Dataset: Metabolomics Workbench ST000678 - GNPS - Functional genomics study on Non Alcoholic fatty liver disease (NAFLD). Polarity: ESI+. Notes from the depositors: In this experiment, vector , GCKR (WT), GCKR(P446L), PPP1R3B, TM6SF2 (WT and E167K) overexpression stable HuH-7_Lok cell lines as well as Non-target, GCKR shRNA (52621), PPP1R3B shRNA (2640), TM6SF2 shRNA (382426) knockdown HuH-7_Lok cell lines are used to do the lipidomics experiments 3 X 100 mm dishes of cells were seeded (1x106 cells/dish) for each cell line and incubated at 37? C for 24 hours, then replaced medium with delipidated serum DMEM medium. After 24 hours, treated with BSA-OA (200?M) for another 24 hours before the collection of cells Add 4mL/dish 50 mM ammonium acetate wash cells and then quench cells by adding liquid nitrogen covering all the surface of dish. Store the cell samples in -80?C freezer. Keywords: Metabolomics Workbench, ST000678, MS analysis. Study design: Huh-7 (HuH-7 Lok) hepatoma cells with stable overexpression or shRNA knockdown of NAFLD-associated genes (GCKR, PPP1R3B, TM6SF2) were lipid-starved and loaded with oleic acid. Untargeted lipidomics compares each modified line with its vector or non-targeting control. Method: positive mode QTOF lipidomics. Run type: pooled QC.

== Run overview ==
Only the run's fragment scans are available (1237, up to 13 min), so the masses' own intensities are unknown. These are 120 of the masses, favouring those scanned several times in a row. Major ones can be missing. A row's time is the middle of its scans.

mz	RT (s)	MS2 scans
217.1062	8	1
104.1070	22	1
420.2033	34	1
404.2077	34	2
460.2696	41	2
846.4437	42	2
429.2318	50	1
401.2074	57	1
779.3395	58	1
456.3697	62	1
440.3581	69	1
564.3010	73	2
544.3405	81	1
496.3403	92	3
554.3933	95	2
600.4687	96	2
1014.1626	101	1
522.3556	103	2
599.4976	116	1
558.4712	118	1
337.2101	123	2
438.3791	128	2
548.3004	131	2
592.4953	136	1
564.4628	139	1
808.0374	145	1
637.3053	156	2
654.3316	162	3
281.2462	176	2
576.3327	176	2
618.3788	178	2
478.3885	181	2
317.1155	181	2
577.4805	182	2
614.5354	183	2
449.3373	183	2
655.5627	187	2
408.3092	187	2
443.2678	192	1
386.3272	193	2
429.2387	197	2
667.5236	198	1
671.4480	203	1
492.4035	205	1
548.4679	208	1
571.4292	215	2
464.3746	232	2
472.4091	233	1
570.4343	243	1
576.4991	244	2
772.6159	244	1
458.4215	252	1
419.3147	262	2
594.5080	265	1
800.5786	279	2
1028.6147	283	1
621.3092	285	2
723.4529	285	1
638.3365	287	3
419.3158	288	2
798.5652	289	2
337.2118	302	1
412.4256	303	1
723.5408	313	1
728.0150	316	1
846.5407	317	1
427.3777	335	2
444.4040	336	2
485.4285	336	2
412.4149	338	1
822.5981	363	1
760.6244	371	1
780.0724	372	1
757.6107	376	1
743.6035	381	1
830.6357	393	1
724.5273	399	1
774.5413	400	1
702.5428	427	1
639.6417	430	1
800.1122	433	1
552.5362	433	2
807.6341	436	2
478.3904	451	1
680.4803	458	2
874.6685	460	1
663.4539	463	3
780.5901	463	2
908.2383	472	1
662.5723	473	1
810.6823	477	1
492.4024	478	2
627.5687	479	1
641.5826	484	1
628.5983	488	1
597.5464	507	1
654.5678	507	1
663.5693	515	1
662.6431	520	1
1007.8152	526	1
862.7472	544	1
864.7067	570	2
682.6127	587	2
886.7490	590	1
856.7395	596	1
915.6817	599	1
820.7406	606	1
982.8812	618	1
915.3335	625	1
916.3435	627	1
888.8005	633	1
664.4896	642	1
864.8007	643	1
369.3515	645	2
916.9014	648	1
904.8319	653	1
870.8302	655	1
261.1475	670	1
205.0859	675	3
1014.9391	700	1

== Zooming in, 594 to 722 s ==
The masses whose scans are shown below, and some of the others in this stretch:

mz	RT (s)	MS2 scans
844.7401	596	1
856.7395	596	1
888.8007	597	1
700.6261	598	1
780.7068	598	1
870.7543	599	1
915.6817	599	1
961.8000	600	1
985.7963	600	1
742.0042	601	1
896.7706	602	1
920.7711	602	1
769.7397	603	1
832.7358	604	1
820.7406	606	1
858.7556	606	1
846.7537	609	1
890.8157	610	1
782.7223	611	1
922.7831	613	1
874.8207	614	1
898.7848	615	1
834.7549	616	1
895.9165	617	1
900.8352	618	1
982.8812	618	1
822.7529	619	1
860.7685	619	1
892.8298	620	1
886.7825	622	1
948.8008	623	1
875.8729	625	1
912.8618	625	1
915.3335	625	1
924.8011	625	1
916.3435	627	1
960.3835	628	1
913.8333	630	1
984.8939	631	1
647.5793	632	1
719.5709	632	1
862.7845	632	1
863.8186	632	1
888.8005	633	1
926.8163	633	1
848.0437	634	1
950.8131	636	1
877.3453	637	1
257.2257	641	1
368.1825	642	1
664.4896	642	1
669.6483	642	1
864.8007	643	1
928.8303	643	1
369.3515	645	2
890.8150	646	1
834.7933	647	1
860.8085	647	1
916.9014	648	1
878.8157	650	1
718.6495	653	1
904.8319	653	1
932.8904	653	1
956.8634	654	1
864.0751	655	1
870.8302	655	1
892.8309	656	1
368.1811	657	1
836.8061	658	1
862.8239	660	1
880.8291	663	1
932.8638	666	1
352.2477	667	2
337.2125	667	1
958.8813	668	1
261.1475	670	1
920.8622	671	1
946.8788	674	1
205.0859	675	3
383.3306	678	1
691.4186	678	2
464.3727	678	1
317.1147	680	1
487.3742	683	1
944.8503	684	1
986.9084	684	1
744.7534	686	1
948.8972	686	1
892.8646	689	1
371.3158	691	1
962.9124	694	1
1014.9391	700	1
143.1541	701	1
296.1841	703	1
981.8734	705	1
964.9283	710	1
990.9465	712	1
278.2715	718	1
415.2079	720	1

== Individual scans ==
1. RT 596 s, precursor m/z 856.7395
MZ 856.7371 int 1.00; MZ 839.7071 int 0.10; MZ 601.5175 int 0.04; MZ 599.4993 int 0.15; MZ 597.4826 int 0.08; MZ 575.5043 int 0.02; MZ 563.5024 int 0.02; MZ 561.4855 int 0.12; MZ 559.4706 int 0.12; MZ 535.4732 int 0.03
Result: Level 3: TG 51:5 | C54H94O6 | [M+NH4]+.
Peak assignments:
- 535.4732 C34H63O4+
- 559.4706 C36H63O4+
- 561.4855 C36H65O4+
- 563.5024 C36H67O4+
- 575.5043 C37H67O4+
- 601.5175 C39H69O4+
- 839.7071 C54H95O6+ (NH3 lost)
- 856.7371 precursor

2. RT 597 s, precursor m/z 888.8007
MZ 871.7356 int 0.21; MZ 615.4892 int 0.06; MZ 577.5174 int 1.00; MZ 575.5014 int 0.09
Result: Ion C56H106NO6+, likely [M+NH4]+ of C56H102O6; structure open. (p = 0.91).
Peak assignments:
- 575.5014 C37H67O4+
- 577.5174 C37H69O4+

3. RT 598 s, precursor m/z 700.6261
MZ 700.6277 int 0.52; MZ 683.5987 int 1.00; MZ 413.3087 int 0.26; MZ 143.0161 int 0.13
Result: Tentatively octadecyl 3-(3-octadecoxy-3-oxopropyl)sulfanylpropanoate, CCCCCCCCCCCCCCCCCCOC(=O)CCSCCC(=O)OCCCCCCCCCCCCCCCCCC or a related isomer (C42H82O4S, [M+NH4]+). (p = 0.52).
Peak assignments:
- 143.0161 C6H7O2S+
- 683.5987 C42H83O4S+ (NH3 lost)
- 700.6277 precursor

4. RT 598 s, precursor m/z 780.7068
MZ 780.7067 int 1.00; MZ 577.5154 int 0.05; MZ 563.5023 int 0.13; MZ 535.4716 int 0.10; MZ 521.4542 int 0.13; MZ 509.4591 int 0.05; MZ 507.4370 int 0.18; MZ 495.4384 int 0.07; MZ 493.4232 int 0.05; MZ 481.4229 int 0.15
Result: triacylglycerol; TG 45:1; C48H90O6; [M+NH4]+.
Peak assignments:
- 481.4229 C30H57O4+
- 493.4232 C31H57O4+
- 495.4384 C31H59O4+
- 509.4591 C32H61O4+
- 521.4542 C33H61O4+
- 535.4716 C34H63O4+
- 563.5023 C36H67O4+
- 577.5154 C37H69O4+
- 780.7067 precursor

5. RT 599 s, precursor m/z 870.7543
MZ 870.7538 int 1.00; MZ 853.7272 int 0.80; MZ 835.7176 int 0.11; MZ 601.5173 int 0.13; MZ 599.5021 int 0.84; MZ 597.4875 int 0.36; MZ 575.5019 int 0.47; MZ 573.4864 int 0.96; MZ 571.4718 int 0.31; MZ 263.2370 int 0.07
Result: Lipid: TG 52:5 (C55H96O6, [M+NH4]+). Only the total of carbons and double bonds is known.
Peak assignments:
- 263.2370 C18H31O+
- 571.4718 C37H63O4+
- 573.4864 C37H65O4+
- 575.5019 C37H67O4+
- 597.4875 C39H65O4+
- 599.5021 C39H67O4+
- 601.5173 C39H69O4+
- 835.7176 C55H95O5+ (H2O + NH3 lost)
- 853.7272 C55H97O6+ (NH3 lost)
- 870.7538 precursor

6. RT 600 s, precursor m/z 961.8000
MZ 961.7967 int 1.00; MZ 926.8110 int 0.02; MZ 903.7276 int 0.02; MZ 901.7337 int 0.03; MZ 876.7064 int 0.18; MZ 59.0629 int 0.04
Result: Tentative composition C61H105N2O6+. Another ion of the same compound would help confirm this. (p = 0.70).
Peak assignments:
- 876.7064 C56H94NO6+ (C5H11N lost)
- 961.7967 precursor

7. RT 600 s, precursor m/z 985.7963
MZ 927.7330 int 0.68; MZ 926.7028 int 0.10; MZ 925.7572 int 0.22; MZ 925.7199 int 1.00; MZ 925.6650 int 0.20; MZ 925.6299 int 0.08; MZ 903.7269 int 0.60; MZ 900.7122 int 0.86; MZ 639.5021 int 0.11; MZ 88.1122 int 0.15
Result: Tentative composition C63H105N2O6+. Another ion of the same compound would help confirm this. (p = 0.72).
Peak assignments:
- 88.1122 C5H14N+
- 900.7122 C58H94NO6+ (C5H11N lost)
- 903.7269 C62H95O4+
- 925.7199 C60H95NO6+•
- 925.7572 C61H99NO5+•
- 927.7330 C60H97NO6+•

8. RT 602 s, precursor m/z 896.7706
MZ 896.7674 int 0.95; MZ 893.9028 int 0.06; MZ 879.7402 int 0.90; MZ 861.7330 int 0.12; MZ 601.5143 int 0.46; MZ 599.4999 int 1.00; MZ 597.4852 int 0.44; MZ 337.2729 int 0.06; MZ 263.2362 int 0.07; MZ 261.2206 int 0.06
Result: Level 3: TG 54:6 | C57H98O6 | [M+NH4]+.
Peak assignments:
- 261.2206 C18H29O+
- 263.2362 C18H31O+
- 337.2729 C21H37O3+
- 597.4852 C39H65O4+
- 599.4999 C39H67O4+
- 861.7330 C57H97O5+ (H2O + NH3 lost)
- 879.7402 C57H99O6+ (NH3 lost)
- 896.7674 precursor

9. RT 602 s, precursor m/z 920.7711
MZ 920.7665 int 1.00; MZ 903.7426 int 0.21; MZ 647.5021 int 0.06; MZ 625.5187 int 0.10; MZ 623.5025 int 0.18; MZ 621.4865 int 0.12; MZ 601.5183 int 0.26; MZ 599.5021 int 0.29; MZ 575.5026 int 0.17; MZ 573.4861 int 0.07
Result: Lipid: TG 56:8 (C59H98O6, [M+NH4]+).
Peak assignments:
- 573.4861 C37H65O4+
- 575.5026 C37H67O4+
- 599.5021 C39H67O4+
- 601.5183 C39H69O4+
- 621.4865 C41H65O4+
- 623.5025 C41H67O4+
- 625.5187 C41H69O4+
- 647.5021 C43H67O4+
- 903.7426 C59H99O6+ (NH3 lost)
- 920.7665 precursor

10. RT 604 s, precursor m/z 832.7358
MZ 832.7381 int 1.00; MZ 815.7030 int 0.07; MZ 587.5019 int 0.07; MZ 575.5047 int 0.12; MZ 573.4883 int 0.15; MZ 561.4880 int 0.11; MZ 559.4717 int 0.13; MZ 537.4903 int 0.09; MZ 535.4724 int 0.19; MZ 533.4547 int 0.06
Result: The ion is C52H98NO6+. (p = 1.00). Likely class: Glycerolipids.
Peak assignments:
- 533.4547 C34H61O4+
- 535.4724 C34H63O4+
- 537.4903 C34H65O4+
- 559.4717 C36H63O4+
- 561.4880 C36H65O4+
- 573.4883 C37H65O4+
- 575.5047 C37H67O4+
- 587.5019 C38H67O4+
- 832.7381 precursor

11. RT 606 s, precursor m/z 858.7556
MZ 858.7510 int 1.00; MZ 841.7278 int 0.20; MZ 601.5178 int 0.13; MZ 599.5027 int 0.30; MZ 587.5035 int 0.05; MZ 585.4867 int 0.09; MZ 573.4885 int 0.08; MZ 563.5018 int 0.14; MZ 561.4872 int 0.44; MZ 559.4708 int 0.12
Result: Lipid: TG 51:4 (C54H96O6, [M+NH4]+). Sum composition; the individual chains are not resolved.
Peak assignments:
- 559.4708 C36H63O4+
- 561.4872 C36H65O4+
- 563.5018 C36H67O4+
- 573.4885 C37H65O4+
- 585.4867 C38H65O4+
- 587.5035 C38H67O4+
- 599.5027 C39H67O4+
- 601.5178 C39H69O4+
- 841.7278 C54H97O6+ (NH3 lost)
- 858.7510 precursor

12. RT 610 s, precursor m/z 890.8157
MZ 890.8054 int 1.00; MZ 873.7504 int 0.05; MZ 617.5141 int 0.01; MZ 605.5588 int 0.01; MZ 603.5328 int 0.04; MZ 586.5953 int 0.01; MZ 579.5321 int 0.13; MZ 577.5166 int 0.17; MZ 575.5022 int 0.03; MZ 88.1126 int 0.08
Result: The ion is C56H108NO6+. (p = 0.98). Likely class: Glycerolipids.
Peak assignments:
- 575.5022 C37H67O4+
- 577.5166 C37H69O4+
- 579.5321 C37H71O4+
- 586.5953 C40H76NO+
- 603.5328 C39H71O4+

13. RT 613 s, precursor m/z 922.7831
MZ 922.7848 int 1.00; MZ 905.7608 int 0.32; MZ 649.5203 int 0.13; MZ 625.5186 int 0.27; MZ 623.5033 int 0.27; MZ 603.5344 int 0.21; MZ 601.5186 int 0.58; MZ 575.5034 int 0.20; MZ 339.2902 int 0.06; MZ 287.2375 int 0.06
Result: Lipid: TG 56:7 (C59H100O6, [M+NH4]+). Only the total of carbons and double bonds is known.
Peak assignments:
- 287.2375 C20H31O+
- 339.2902 C21H39O3+
- 575.5034 C37H67O4+
- 601.5186 C39H69O4+
- 603.5344 C39H71O4+
- 623.5033 C41H67O4+
- 625.5186 C41H69O4+
- 649.5203 C43H69O4+
- 905.7608 C59H101O6+ (NH3 lost)
- 922.7848 precursor

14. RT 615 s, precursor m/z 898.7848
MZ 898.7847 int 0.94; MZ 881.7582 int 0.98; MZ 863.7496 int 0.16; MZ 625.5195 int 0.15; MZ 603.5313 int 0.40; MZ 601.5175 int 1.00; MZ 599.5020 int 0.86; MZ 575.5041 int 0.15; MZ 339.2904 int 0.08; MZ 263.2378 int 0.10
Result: triacylglycerol; TG 54:5; C57H100O6; [M+NH4]+.
Peak assignments:
- 263.2378 C18H31O+
- 339.2904 C21H39O3+
- 575.5041 C37H67O4+
- 599.5020 C39H67O4+
- 601.5175 C39H69O4+
- 603.5313 C39H71O4+
- 625.5195 C41H69O4+
- 863.7496 C57H99O5+ (H2O + NH3 lost)
- 881.7582 C57H101O6+ (NH3 lost)
- 898.7847 precursor

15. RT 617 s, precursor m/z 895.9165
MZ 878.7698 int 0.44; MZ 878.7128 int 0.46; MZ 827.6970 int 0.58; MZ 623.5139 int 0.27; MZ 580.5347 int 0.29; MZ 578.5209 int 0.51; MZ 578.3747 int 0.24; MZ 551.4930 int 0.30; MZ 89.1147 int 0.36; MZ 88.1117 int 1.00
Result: Low-mass fragments fit 88.1117 C5H14N+. Formula: undetermined. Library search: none.

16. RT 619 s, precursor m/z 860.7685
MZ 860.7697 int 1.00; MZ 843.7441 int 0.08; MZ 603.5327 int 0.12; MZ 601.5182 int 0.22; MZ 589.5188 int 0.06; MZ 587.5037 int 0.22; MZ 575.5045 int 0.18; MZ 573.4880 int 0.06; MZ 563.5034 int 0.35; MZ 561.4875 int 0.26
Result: triacylglycerol; TG 51:3; C54H98O6; [M+NH4]+.
Peak assignments:
- 561.4875 C36H65O4+
- 563.5034 C36H67O4+
- 573.4880 C37H65O4+
- 575.5045 C37H67O4+
- 587.5037 C38H67O4+
- 589.5188 C38H69O4+
- 601.5182 C39H69O4+
- 603.5327 C39H71O4+
- 843.7441 C54H99O6+ (NH3 lost)
- 860.7697 precursor

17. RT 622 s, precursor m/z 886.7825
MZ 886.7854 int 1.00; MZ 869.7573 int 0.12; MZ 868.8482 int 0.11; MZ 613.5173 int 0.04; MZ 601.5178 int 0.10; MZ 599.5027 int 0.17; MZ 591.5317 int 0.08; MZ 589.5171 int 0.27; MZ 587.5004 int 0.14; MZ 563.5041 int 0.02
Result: triacylglycerol; TG 53:4; C56H100O6; [M+NH4]+.
Peak assignments:
- 563.5041 C36H67O4+
- 587.5004 C38H67O4+
- 589.5171 C38H69O4+
- 591.5317 C38H71O4+
- 599.5027 C39H67O4+
- 601.5178 C39H69O4+
- 613.5173 C40H69O4+
- 869.7573 C56H101O6+ (NH3 lost)
- 886.7854 precursor

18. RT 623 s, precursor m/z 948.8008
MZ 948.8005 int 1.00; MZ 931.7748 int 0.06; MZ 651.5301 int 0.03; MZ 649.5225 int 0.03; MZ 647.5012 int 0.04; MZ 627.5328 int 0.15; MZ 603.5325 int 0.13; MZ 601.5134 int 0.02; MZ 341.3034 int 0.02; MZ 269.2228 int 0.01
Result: triacylglycerol; TG 58:8; C61H102O6; [M+NH4]+. Only the total of carbons and double bonds is known.
Peak assignments:
- 341.3034 C21H41O3+
- 603.5325 C39H71O4+
- 627.5328 C41H71O4+
- 647.5012 C43H67O4+
- 649.5225 C43H69O4+
- 931.7748 C61H103O6+ (NH3 lost)
- 948.8005 precursor

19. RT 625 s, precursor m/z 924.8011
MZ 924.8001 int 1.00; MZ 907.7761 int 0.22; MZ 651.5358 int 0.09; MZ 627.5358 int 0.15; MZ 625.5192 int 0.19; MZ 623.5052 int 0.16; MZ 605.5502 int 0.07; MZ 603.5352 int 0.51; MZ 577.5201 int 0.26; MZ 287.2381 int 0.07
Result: triacylglycerol; TG 56:6; C59H102O6; [M+NH4]+.
Peak assignments:
- 287.2381 C20H31O+
- 577.5201 C37H69O4+
- 603.5352 C39H71O4+
- 605.5502 C39H73O4+
- 623.5052 C41H67O4+
- 625.5192 C41H69O4+
- 627.5358 C41H71O4+
- 651.5358 C43H71O4+
- 907.7761 C59H103O6+ (NH3 lost)
- 924.8001 precursor

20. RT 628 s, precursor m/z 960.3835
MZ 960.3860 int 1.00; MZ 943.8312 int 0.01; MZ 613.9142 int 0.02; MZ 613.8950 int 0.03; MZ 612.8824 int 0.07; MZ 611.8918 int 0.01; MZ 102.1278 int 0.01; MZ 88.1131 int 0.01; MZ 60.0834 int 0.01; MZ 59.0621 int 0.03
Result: Low-mass fragments fit 102.1278 C6H16N+, 88.1131 C5H14N+. Formula: undetermined. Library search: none.

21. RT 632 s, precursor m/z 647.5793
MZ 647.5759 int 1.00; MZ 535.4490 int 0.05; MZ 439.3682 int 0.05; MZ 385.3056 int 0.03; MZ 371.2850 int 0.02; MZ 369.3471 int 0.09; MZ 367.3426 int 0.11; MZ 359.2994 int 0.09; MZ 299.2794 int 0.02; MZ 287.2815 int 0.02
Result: The ion is C45H75O2+. A better scan would help confirm this.

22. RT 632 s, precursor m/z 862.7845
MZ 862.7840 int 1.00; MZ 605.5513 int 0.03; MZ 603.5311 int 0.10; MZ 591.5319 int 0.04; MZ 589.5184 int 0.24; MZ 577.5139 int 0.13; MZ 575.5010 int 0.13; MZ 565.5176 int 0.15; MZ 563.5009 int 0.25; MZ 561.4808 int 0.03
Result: [M+NH4]+ of TG 51:2, C54H100O6 (rule-based lipid annotation).
Peak assignments:
- 563.5009 C36H67O4+
- 565.5176 C36H69O4+
- 575.5010 C37H67O4+
- 589.5184 C38H69O4+
- 591.5319 C38H71O4+
- 603.5311 C39H71O4+
- 605.5513 C39H73O4+
- 862.7840 precursor

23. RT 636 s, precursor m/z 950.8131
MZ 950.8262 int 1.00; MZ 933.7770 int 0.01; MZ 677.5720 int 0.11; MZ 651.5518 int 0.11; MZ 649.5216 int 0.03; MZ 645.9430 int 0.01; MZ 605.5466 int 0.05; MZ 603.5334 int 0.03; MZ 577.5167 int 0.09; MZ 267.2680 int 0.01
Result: Tentative composition C61H108NO6+.
Peak assignments:
- 267.2680 C18H35O+
- 577.5167 C37H69O4+
- 603.5334 C39H71O4+
- 605.5466 C39H73O4+
- 649.5216 C43H69O4+
- 651.5518 C40H75O6+
- 677.5720 C42H77O6+
- 950.8262 precursor

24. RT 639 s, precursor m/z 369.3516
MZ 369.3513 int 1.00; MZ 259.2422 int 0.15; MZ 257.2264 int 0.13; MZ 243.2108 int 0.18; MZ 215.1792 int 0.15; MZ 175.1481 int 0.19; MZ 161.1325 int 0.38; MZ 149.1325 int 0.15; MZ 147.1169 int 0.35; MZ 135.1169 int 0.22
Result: The ion is C27H45+. (p = 1.00). Likely class: Steroids and steroid derivatives.
Peak assignments:
- 135.1169 C10H15+
- 147.1169 C11H15+
- 149.1325 C11H17+
- 161.1325 C12H17+
- 175.1481 C13H19+
- 215.1792 C16H23+
- 243.2108 C18H27+
- 257.2264 C19H29+
- 259.2422 C19H31+
- 369.3513 precursor

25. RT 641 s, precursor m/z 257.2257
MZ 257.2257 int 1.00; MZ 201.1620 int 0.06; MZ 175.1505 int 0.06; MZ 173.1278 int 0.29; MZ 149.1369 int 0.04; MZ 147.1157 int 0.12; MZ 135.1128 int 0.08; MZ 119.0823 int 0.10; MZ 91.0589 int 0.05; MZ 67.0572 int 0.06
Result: Tentative composition C19H29+. A better scan would help confirm this.

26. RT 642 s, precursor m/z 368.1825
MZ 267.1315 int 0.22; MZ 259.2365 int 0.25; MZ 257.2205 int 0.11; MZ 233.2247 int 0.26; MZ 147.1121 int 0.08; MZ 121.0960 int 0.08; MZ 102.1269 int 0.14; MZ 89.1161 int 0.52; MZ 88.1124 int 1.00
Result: Low-mass fragments fit 147.1121 C6H15N2O2+, 102.1269 C6H16N+, 88.1124 C5H14N+. Formula: undetermined. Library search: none.

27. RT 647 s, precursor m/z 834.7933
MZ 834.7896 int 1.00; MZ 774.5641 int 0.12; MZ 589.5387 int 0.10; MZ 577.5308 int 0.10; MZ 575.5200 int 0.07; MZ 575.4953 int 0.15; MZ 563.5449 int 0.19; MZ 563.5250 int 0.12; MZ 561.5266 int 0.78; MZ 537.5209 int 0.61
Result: Ion C53H104NO5+, likely [M+NH4]+ of C53H100O5; structure open. (p = 0.91). Likely class: Glycerolipids. A better scan would help confirm this.
Peak assignments:
- 537.5209 C35H69O3+
- 561.5266 C37H69O3+
- 834.7896 precursor

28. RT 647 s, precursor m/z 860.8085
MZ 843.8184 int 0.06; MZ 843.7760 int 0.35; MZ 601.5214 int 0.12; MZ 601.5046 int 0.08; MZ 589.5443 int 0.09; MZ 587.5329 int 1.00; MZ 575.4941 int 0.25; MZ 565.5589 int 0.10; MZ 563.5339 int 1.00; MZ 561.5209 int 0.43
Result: Tentative composition C55H106NO5+. A better scan would help confirm this.

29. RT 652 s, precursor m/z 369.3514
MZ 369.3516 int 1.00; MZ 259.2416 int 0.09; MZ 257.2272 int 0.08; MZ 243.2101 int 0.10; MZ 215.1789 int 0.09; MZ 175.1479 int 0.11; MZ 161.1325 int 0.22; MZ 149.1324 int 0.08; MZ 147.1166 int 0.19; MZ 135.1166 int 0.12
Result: The ion is C27H45+. (p = 1.00). Likely class: Steroids and steroid derivatives.
Peak assignments:
- 135.1166 C10H15+
- 147.1166 C11H15+
- 149.1324 C11H17+
- 161.1325 C12H17+
- 175.1479 C13H19+
- 215.1789 C16H23+
- 243.2101 C18H27+
- 257.2272 C19H29+
- 259.2416 C19H31+
- 369.3516 precursor

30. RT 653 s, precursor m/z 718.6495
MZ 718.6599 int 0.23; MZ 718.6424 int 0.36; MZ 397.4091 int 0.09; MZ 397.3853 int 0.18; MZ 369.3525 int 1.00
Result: cholesteryl ester; CE 22:4; C49H80O2; [M+NH4]+. Double-bond position and branching are not determined.
Peak assignments:
- 369.3525 C27H45+
- 397.3853 C29H49+
- 718.6424 precursor

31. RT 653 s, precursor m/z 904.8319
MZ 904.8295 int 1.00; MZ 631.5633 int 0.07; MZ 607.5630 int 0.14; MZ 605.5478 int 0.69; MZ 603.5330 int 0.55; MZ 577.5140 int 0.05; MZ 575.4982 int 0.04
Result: [M+NH4]+ of TG 54:2, C57H106O6 (rule-based lipid annotation). Only the total of carbons and double bonds is known.
Peak assignments:
- 603.5330 C39H71O4+
- 605.5478 C39H73O4+
- 607.5630 C39H75O4+
- 631.5633 C41H75O4+
- 904.8295 precursor

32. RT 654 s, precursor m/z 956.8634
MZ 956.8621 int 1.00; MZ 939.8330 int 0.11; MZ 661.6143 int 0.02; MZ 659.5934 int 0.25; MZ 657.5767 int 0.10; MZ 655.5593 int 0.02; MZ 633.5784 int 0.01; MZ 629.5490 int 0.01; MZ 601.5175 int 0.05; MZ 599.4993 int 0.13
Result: triacylglycerol; TG 58:4; C61H110O6; [M+NH4]+. Only the total of carbons and double bonds is known.
Peak assignments:
- 601.5175 C39H69O4+
- 629.5490 C41H73O4+
- 633.5784 C41H77O4+
- 659.5934 C43H79O4+
- 661.6143 C43H81O4+
- 939.8330 C61H111O6+ (NH3 lost)
- 956.8621 precursor

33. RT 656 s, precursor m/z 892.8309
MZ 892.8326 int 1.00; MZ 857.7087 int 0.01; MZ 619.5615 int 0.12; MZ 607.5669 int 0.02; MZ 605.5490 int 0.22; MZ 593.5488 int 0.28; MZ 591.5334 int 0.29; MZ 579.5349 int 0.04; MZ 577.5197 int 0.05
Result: triacylglycerol; TG 53:1; C56H106O6; [M+NH4]+.
Peak assignments:
- 577.5197 C37H69O4+
- 579.5349 C37H71O4+
- 591.5334 C38H71O4+
- 593.5488 C38H73O4+
- 605.5490 C39H73O4+
- 607.5669 C39H75O4+
- 892.8326 precursor

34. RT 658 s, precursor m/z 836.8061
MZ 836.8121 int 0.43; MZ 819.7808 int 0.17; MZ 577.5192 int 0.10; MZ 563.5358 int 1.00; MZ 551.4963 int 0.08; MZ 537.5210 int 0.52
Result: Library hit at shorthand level: TG O-50:1 | C53H102O5 | [M+NH4]+. Sum composition; the individual chains are not resolved. (ether triacylglycerol).
Peak assignments:
- 537.5210 C35H69O3+
- 836.8121 precursor

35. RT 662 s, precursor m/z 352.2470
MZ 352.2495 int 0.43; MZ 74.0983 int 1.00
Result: The ion is C20H34NO4+. A better scan would help confirm this.

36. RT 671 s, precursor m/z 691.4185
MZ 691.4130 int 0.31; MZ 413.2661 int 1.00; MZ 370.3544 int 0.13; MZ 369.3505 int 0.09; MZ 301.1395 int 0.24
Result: Tentative composition C40H60NaO8+. (p = 0.68).
Peak assignments:
- 301.1395 C16H22NaO4+
- 691.4130 precursor

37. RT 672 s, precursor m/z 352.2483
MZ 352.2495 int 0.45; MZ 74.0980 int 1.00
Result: The ion is C20H34NO4+. A better scan would help confirm this.

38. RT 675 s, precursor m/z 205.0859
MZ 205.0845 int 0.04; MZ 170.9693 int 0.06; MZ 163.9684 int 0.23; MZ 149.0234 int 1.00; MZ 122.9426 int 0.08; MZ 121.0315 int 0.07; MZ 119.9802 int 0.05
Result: [M+H-H2O]+ of C12H14O4; probably Monobutyl phthalate, CCCCOC(=O)c1ccccc1C(=O)O or a near isomer. (p = 0.83). Likely class: Benzene and substituted derivatives.
Peak assignments:
- 149.0234 C8H5O3+ (C4H8 lost)
- 205.0845 precursor
Chance of each structure for C12H14O4 [M+H-H2O]+:
- Monobutyl phthalate, CCCCOC(=O)c1ccccc1C(=O)O 0.40
- something else 0.60

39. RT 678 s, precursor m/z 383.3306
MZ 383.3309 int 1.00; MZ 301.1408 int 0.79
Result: Tentative composition C27H43O+. This spectrum alone may not be enough to confirm it.

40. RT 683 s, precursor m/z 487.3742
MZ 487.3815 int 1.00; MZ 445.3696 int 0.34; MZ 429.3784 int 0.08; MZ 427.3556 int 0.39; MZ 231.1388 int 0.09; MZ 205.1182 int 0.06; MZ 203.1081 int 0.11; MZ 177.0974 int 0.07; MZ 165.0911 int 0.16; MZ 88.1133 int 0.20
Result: Precursor loses C2H4O2 to 427.3556. Formula: undetermined. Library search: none.

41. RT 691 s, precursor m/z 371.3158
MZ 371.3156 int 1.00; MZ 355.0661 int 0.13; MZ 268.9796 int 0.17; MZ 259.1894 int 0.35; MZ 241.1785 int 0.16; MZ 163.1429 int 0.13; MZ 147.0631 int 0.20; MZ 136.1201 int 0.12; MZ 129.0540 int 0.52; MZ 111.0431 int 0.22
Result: Tentative composition C22H43O4+.

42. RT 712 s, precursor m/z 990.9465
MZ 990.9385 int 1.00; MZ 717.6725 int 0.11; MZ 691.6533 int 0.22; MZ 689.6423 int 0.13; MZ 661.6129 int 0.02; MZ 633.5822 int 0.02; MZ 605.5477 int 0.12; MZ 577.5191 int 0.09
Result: The ion is C63H124NO6+. (p = 1.00). Likely class: Glycerolipids.
Peak assignments:
- 577.5191 C37H69O4+
- 605.5477 C39H73O4+
- 633.5822 C41H77O4+
- 661.6129 C43H81O4+
- 689.6423 C45H85O4+
- 717.6725 C47H89O4+
- 990.9385 precursor

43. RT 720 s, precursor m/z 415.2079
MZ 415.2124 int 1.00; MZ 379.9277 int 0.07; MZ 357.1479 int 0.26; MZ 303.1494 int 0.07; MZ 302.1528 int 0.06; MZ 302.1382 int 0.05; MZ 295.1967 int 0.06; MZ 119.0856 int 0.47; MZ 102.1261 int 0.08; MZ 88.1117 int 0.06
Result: Low-mass fragments fit 119.0856 C9H11+, 88.1117 C5H14N+. Formula: undetermined. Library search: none.

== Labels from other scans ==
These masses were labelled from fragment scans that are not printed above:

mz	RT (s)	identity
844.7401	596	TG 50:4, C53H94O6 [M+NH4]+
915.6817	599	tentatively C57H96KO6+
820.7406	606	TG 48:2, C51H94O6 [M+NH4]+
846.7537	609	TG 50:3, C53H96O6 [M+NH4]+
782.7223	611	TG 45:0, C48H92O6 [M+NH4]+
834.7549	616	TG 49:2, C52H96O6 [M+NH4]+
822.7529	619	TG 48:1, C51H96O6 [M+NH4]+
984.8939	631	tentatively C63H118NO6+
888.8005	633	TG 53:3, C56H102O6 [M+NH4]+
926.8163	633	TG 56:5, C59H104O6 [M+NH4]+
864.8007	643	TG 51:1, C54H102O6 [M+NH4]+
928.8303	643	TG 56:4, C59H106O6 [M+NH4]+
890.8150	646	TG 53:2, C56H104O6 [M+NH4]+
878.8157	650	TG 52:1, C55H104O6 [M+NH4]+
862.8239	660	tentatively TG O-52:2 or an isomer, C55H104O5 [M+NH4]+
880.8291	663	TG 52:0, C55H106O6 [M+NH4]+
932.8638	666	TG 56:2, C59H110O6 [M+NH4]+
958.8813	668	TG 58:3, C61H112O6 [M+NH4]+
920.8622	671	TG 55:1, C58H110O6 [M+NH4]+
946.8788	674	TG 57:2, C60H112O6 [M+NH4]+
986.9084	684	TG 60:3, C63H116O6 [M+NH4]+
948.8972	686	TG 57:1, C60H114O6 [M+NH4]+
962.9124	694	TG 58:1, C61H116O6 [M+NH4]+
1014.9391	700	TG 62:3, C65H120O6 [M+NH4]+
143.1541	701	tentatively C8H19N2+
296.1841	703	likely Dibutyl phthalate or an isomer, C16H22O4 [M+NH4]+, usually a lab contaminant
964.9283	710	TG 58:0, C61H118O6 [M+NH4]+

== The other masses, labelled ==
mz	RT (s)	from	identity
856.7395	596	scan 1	TG 51:5, C54H94O6 [M+NH4]+
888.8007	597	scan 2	probably C56H102O6 [M+NH4]+
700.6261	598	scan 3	tentatively octadecyl 3-(3-octadecoxy-3-oxopropyl)sulfanylpropanoate or an isomer, C42H82O4S [M+NH4]+, usually a lab contaminant
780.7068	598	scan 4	TG 45:1, C48H90O6 [M+NH4]+
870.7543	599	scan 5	TG 52:5, C55H96O6 [M+NH4]+
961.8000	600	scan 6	tentatively C61H105N2O6+
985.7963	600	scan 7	tentatively C63H105N2O6+
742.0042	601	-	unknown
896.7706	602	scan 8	TG 54:6, C57H98O6 [M+NH4]+
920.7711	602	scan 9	TG 56:8, C59H98O6 [M+NH4]+
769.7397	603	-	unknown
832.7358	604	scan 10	C52H98NO6+
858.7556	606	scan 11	TG 51:4, C54H96O6 [M+NH4]+
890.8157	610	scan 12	C56H108NO6+
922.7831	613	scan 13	TG 56:7, C59H100O6 [M+NH4]+
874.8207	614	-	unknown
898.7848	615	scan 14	TG 54:5, C57H100O6 [M+NH4]+
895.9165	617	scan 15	unknown
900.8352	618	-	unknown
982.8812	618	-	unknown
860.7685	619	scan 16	TG 51:3, C54H98O6 [M+NH4]+
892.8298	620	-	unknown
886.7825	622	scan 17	TG 53:4, C56H100O6 [M+NH4]+
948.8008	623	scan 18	TG 58:8, C61H102O6 [M+NH4]+
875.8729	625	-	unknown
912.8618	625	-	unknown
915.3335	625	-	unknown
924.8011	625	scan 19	TG 56:6, C59H102O6 [M+NH4]+
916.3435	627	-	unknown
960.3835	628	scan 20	unknown
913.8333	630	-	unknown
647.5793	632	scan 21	probably C45H75O2+
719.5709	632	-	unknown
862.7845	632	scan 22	TG 51:2, C54H100O6 [M+NH4]+
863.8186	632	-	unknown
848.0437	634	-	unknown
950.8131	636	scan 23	tentatively C61H108NO6+
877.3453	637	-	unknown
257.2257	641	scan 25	tentatively C19H29+
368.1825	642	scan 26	unknown
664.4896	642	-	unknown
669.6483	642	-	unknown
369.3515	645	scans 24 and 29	C27H45+
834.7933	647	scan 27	probably C53H100O5 [M+NH4]+
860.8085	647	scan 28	tentatively C55H106NO5+
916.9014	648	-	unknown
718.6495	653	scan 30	CE 22:4, C49H80O2 [M+NH4]+
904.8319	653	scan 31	TG 54:2, C57H106O6 [M+NH4]+
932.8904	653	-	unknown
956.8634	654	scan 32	TG 58:4, C61H110O6 [M+NH4]+
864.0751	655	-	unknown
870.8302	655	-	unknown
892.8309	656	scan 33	TG 53:1, C56H106O6 [M+NH4]+
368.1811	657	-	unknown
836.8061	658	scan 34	putatively TG O-50:1, C53H102O5 [M+NH4]+
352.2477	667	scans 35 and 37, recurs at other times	probably C20H34NO4+ (perhaps background, or a peak's tail)
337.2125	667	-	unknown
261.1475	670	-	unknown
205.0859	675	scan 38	likely Monobutyl phthalate or an isomer, C12H14O4 [M+H-H2O]+, usually a lab contaminant
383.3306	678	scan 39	tentatively C27H43O+
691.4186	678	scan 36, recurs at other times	tentatively C40H60NaO8+ (perhaps background, or a peak's tail)
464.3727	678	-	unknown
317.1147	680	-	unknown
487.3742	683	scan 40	unknown
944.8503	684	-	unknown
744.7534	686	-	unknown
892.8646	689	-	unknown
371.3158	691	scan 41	tentatively C22H43O4+
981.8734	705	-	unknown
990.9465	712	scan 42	C63H124NO6+
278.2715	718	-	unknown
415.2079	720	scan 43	unknown